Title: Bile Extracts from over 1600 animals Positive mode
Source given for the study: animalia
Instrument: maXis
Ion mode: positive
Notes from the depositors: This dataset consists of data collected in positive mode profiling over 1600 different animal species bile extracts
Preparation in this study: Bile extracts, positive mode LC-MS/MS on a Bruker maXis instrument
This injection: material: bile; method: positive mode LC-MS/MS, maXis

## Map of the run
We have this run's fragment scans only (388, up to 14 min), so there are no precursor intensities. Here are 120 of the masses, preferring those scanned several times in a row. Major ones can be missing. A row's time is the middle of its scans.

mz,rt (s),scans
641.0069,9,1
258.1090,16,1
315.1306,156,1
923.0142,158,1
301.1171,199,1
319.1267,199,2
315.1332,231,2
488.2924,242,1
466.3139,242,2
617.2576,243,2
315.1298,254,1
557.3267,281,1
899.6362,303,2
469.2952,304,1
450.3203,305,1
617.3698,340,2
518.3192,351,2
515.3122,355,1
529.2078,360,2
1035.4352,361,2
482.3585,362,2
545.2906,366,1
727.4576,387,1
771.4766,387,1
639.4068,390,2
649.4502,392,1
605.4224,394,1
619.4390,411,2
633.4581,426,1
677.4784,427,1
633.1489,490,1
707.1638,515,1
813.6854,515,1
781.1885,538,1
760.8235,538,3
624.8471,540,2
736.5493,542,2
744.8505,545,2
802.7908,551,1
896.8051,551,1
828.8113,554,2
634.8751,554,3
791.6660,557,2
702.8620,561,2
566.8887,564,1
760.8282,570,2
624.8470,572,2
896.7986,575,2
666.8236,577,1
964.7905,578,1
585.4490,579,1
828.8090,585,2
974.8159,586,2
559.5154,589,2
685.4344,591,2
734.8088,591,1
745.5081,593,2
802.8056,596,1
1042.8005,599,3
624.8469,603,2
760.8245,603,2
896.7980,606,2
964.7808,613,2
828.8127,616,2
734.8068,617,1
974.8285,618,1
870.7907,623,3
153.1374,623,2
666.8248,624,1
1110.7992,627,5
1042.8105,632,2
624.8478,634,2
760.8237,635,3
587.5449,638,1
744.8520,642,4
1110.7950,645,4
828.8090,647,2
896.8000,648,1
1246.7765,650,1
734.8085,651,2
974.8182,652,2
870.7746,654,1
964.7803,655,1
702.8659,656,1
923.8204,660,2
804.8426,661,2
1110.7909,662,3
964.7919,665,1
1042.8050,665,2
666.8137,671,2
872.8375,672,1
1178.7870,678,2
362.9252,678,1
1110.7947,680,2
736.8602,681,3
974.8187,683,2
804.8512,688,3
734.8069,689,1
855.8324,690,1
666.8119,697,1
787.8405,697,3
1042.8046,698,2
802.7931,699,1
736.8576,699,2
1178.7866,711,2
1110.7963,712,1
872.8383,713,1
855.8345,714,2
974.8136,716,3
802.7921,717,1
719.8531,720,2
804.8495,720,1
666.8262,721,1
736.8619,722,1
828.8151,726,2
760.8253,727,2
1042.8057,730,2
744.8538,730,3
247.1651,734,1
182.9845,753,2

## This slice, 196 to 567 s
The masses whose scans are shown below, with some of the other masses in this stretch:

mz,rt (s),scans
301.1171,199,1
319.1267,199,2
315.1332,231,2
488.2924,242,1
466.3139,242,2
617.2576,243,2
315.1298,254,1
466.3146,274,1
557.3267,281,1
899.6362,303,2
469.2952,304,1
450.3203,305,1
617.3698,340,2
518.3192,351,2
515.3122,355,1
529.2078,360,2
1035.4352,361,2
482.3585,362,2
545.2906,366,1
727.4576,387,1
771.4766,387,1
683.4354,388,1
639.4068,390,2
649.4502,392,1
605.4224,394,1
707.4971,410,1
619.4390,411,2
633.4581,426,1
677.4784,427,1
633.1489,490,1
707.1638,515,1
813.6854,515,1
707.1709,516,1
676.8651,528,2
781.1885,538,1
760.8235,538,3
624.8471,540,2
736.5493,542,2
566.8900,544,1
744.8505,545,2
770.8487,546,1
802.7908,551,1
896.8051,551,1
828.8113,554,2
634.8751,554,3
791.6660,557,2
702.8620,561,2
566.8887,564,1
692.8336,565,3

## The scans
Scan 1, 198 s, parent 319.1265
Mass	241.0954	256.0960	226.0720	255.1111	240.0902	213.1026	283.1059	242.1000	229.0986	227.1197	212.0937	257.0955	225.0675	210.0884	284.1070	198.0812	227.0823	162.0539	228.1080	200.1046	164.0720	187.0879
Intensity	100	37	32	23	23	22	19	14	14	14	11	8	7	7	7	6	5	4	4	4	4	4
C16H19N2O5+; most likely C16H18N2O5 as [M+H]+. No structure assigned. Confidence 0.93.
Candidates for C16H18N2O5 [M+H]+, with the chance of each:
C=CC1=C(C)C(O)(C=C2NC(=O)C(CCC(=O)O)=C2C)NC1=O 10%
C=CC1=C(C)C(=O)NC1(O)C=C1NC(=O)C(CCC(=O)O)=C1C 8%
C=CC1=C(C)C(=O)NC1=CC1(O)NC(=O)C(CCC(=O)O)=C1C 5%
not listed 77%
Annotated peaks:
162.0539 = C9H8NO2+
213.1026 = C13H13N2O+
225.0675 = C13H9N2O2+
226.0720 = C10H12NO5+
227.0823 = C13H11N2O2+
227.1197 = C14H15N2O+
229.0986 = C13H13N2O2+
241.0954 = C14H13N2O2+
255.1111 = C15H15N2O2+
256.0960 = C15H14NO3+
283.1059 = C16H15N2O3+

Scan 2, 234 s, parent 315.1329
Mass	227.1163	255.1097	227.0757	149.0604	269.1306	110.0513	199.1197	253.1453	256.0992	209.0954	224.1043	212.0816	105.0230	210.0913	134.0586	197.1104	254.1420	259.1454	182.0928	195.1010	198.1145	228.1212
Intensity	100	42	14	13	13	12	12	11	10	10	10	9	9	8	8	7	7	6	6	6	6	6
C17H19N2O4+; most likely C17H18N2O4 as [M+H]+. No structure assigned. Confidence 0.75.
Annotated peaks:
134.0586 = C8H8NO+
149.0604 = C9H9O2+
195.1010 = C11H15O3+
209.0954 = C15H13O+
210.0913 = C14H12NO+
227.1163 = C14H15N2O+
259.1454 = C15H19N2O2+
269.1306 = C16H17N2O2+

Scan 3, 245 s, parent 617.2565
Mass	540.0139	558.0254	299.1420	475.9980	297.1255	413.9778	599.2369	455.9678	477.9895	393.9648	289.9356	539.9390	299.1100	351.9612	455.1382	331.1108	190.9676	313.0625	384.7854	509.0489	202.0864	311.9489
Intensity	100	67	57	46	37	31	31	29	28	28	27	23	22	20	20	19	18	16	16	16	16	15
Best ion formula, uncertain: C29H47KNaO8S+. Another ion of the same compound would help confirm this. Much of the strong signal is not assigned to this ion.

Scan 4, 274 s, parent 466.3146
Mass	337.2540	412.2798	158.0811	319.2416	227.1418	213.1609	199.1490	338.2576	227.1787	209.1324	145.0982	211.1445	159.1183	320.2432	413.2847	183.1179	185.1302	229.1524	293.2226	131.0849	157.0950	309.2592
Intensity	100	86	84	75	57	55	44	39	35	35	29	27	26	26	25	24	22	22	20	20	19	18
Level 3: C26H43NO6 | [M+H]+ | glycocholic acid or isomer | CC(CCC(=O)NCC(=O)O)C1CCC2C3C(O)CC4CC(O)CCC4(C)C3CC(O)C12C The spectrum does not separate it from glycohyocholic acid (CC(CCC(=O)NCC(=O)O)C1CCC2C3C(O)C(O)C4CC(O)CCC4(C)C3CCC12C).
Annotated peaks:
131.0849 = C10H11+
158.0811 = C7H12NO3+
183.1179 = C14H15+
199.1490 = C15H19+
209.1324 = C16H17+
227.1418 = C16H19O+
227.1787 = C17H23+
319.2416 = C24H31+
337.2540 = C24H33O+

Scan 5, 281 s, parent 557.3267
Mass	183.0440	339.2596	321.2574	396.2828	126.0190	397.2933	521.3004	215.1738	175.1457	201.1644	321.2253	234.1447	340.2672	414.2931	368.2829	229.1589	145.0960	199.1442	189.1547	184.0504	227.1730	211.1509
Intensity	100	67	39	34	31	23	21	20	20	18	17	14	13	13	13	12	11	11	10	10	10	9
C28H48N2O7S, [M+H]+: CC(CCC(=O)NCC(=O)NCCS(=O)(=O)O)C1CCC2C3CCC4CC(O)CCC4(C)C3CC(O)C12C or an isomer (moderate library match).
Annotated peaks:
126.0190 = C5H4NO3+
199.1442 = C10H19N2O2+
201.1644 = C15H21+
211.1509 = C13H23S+
215.1738 = C11H23N2O2+
227.1730 = C12H23N2O2+
229.1589 = C16H21O+
340.2672 = C20H38NOS+
521.3004 = C28H45N2O5S+

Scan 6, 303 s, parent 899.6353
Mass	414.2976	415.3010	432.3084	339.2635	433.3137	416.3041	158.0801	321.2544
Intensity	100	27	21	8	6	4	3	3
The ion is C52H87N2O10+. Confidence 1.00. Likely class: Steroids and steroid derivatives.
Annotated peaks:
339.2635 = C19H35N2O3+
414.2976 = C26H40NO3+
432.3084 = C26H42NO4+

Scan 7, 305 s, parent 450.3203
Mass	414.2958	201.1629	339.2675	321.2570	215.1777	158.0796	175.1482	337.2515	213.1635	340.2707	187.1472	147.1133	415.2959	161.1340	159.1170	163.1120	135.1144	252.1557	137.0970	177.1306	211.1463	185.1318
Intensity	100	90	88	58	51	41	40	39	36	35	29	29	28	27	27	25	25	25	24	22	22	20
Tentative: Glycoursodeoxycholic acid (C26H43NO5, [M+H]+), CC(CCC(=O)NCC(=O)O)C1CCC2C3C(O)CC4CC(O)CCC4(C)C3CCC12C, or a close isomer. The spectrum does not separate it from glycodeoxycholic acid (CC(CCC(=O)NCC(=O)O)C1CCC2C3CCC4CC(O)CCC4(C)C3CC(O)C12C). Class: Steroids and steroid derivatives.
Annotated peaks:
158.0796 = C7H12NO3+
159.1170 = C12H15+
163.1120 = C11H15O+
175.1482 = C13H19+
185.1318 = C14H17+
187.1472 = C14H19+
201.1629 = C15H21+
211.1463 = C16H19+
213.1635 = C16H21+
215.1777 = C16H23+
321.2570 = C24H33+
339.2675 = C24H35O+
414.2958 = C26H40NO3+

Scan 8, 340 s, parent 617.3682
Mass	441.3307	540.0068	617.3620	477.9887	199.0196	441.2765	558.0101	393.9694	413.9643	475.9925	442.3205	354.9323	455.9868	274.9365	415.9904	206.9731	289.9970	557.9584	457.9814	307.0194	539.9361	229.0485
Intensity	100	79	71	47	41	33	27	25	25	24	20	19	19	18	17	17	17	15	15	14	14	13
Best ion formula, uncertain: C33H54NaO9+. A better scan would help confirm this. Much of the strong signal is not assigned to this ion.

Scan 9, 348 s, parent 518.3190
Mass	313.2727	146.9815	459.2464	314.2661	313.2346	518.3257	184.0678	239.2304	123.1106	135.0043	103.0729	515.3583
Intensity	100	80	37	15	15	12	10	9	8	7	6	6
A weak lead: LPC 16:0, C24H50NO7P, [M+Na]+. Confidence 0.61.
Annotated peaks:
146.9815 = C2H5NaO4P+
313.2727 = C19H37O3+
314.2661 = C18H36NO3+
459.2464 = C21H41NaO7P+
518.3257 = precursor

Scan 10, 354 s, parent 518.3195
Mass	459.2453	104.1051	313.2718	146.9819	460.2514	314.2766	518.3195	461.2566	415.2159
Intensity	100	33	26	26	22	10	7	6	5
[M+Na]+ of LPC 16:0, C24H50NO7P. Confidence 0.96.
Annotated peaks:
146.9819 = C2H5NaO4P+
313.2718 = C19H37O3+
459.2453 = C21H41NaO7P+
518.3195 = precursor

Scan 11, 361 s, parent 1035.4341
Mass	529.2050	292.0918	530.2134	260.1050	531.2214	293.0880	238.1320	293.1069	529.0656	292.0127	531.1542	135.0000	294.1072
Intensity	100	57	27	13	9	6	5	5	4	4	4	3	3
The ion is C64H60N4NaO8+. Much of the strong signal is not assigned to this ion.

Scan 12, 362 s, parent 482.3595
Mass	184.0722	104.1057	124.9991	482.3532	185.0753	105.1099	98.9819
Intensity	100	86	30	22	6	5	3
Likely the lipid LPC O-16:0 (C24H52NO6P, [M+H]+). Confidence 0.89.
Annotated peaks:
104.1057 = C5H14NO+
124.9991 = C2H6O4P+
184.0722 = C5H15NO4P+

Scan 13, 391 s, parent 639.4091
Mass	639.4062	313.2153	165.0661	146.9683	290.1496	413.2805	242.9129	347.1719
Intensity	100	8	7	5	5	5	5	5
C33H60NaO10+; most likely C33H60O10 as [M+Na]+. No structure assigned. A better scan would help confirm this. Confidence 0.77.
Annotated peaks:
347.1719 = C16H27O8+
639.4062 = precursor

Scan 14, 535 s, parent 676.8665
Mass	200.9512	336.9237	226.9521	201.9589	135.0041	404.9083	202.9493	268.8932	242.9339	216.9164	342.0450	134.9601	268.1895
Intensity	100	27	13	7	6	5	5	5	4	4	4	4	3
Likely inorganic or metal-containing ion. Confidence 0.80.

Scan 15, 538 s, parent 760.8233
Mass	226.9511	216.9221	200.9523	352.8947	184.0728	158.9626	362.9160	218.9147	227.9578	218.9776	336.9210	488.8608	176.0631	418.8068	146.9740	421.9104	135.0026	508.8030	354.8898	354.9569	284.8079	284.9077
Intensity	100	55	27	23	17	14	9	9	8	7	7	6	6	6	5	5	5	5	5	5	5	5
Reads as salt cluster ion (C10H10O20ClNa12+). Confidence 0.53.

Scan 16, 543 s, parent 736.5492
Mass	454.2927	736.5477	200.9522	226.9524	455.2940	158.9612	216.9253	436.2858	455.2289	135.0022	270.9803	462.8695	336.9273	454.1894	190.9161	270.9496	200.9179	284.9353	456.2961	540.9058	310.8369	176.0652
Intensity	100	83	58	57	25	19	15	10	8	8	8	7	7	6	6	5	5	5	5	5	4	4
Best ion formula, uncertain: C44H75NNaO6+. A better scan would help confirm this.

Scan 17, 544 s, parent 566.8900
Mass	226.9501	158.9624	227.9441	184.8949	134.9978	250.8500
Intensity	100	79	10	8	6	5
Likely salt cluster ion. Confidence 0.53.

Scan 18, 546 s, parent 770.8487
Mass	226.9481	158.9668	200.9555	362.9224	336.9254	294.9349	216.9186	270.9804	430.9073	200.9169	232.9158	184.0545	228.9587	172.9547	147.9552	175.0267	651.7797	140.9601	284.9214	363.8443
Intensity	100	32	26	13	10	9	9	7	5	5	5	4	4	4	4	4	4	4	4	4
Likely salt cluster ion. Confidence 0.90.

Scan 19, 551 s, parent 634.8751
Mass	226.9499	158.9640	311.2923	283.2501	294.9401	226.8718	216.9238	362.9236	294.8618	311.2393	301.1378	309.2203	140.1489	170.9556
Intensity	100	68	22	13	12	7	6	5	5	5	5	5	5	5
Likely salt cluster ion. Confidence 0.80.

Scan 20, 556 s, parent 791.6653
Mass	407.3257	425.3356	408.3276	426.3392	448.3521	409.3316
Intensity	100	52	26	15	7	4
The ion is C54H88NaO2+. Confidence 0.97. Likely class: Steroids and steroid derivatives.
Annotated peaks:
407.3257 = C27H44NaO+
425.3356 = C27H46NaO2+

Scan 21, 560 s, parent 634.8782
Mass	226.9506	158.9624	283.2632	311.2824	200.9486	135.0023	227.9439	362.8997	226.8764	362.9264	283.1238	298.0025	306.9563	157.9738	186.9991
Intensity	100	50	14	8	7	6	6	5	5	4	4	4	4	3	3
Likely salt cluster ion. Confidence 0.80.

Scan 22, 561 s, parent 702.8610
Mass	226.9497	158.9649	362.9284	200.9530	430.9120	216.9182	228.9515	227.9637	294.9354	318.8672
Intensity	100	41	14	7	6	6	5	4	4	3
Likely salt cluster ion. A better scan would help confirm this. Confidence 0.80.

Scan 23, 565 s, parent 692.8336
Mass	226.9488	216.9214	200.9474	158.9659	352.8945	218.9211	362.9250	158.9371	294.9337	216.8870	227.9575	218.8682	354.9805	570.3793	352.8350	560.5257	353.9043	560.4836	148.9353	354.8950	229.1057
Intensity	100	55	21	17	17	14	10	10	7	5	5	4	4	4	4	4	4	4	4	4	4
Likely inorganic or metal-containing ion. Confidence 0.80.

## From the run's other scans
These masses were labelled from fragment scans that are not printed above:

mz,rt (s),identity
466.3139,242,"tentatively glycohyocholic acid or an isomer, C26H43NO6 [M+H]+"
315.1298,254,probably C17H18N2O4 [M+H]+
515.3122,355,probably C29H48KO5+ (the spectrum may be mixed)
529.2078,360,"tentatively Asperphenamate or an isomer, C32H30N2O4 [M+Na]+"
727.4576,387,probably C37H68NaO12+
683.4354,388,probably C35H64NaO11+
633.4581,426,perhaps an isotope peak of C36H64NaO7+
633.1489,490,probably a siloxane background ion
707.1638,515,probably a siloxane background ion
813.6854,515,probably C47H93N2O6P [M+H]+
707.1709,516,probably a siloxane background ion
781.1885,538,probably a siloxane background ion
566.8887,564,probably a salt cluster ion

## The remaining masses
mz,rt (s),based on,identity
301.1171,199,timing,probably [M+H-H2O]+ of the molecule that gives 319.1267 (C16H18N2O5)
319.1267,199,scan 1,probably C16H18N2O5 [M+H]+
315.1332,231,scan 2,probably C17H18N2O4 [M+H]+
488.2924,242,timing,probably [M+Na]+ of the molecule that gives 466.3139 (tentatively glycohyocholic acid or an isomer)
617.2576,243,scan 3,tentatively C29H47KNaO8S+ (the spectrum may be mixed)
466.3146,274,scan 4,"tentatively glycocholic acid or an isomer, C26H43NO6 [M+H]+"
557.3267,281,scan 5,"tentatively CC(CCC(=O)NCC(=O)NCCS(=O)(=O)O)C1CCC2C3CCC4CC(O)CCC4(C)C3CC(O)C12C or an isomer, C28H48N2O7S [M+H]+"
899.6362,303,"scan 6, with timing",probably [2M+H]+ of the molecule that gives 450.3203 (tentatively Glycoursodeoxycholic acid or an isomer)
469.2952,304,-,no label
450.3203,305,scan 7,"tentatively Glycoursodeoxycholic acid or an isomer, C26H43NO5 [M+H]+"
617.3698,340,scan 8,tentatively C33H54NaO9+ (the spectrum may be mixed)
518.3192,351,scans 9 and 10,"LPC 16:0, C24H50NO7P [M+Na]+"
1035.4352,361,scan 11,probably C64H60N4NaO8+ (the spectrum may be mixed)
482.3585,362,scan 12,"likely LPC O-16:0, C24H52NO6P [M+H]+"
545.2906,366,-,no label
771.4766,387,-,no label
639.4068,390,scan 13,probably C33H60O10 [M+Na]+
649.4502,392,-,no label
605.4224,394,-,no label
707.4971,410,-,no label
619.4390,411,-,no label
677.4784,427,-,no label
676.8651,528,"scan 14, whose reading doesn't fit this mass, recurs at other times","no label (perhaps background, or a peak's tail)"
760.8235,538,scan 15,probably a salt cluster ion
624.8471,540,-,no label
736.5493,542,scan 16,tentatively C44H75NNaO6+
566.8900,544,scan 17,probably a salt cluster ion
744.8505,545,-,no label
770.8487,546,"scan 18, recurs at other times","probably a salt cluster ion (perhaps background, or a peak's tail)"
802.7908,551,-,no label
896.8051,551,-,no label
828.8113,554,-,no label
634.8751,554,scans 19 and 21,probably a salt cluster ion
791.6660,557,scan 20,C54H88NaO2+
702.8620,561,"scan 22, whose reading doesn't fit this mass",no label
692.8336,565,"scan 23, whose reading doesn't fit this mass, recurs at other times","no label (perhaps background, or a peak's tail)"

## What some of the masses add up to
- At 199 s, 2 masses probably come from one molecule, C16H18N2O5: 319.1267 [M+H]+ and 301.1171 [M+H-H2O]+.
- At 242 s, 2 masses probably come from one molecule, tentatively glycohyocholic acid or an isomer (C26H43NO6): 466.3139 [M+H]+ and 488.2924 [M+Na]+.
- At 305 s, 2 masses probably come from one molecule, tentatively Glycoursodeoxycholic acid or an isomer (C26H43NO5): 450.3203 [M+H]+ and 899.6362 [2M+H]+.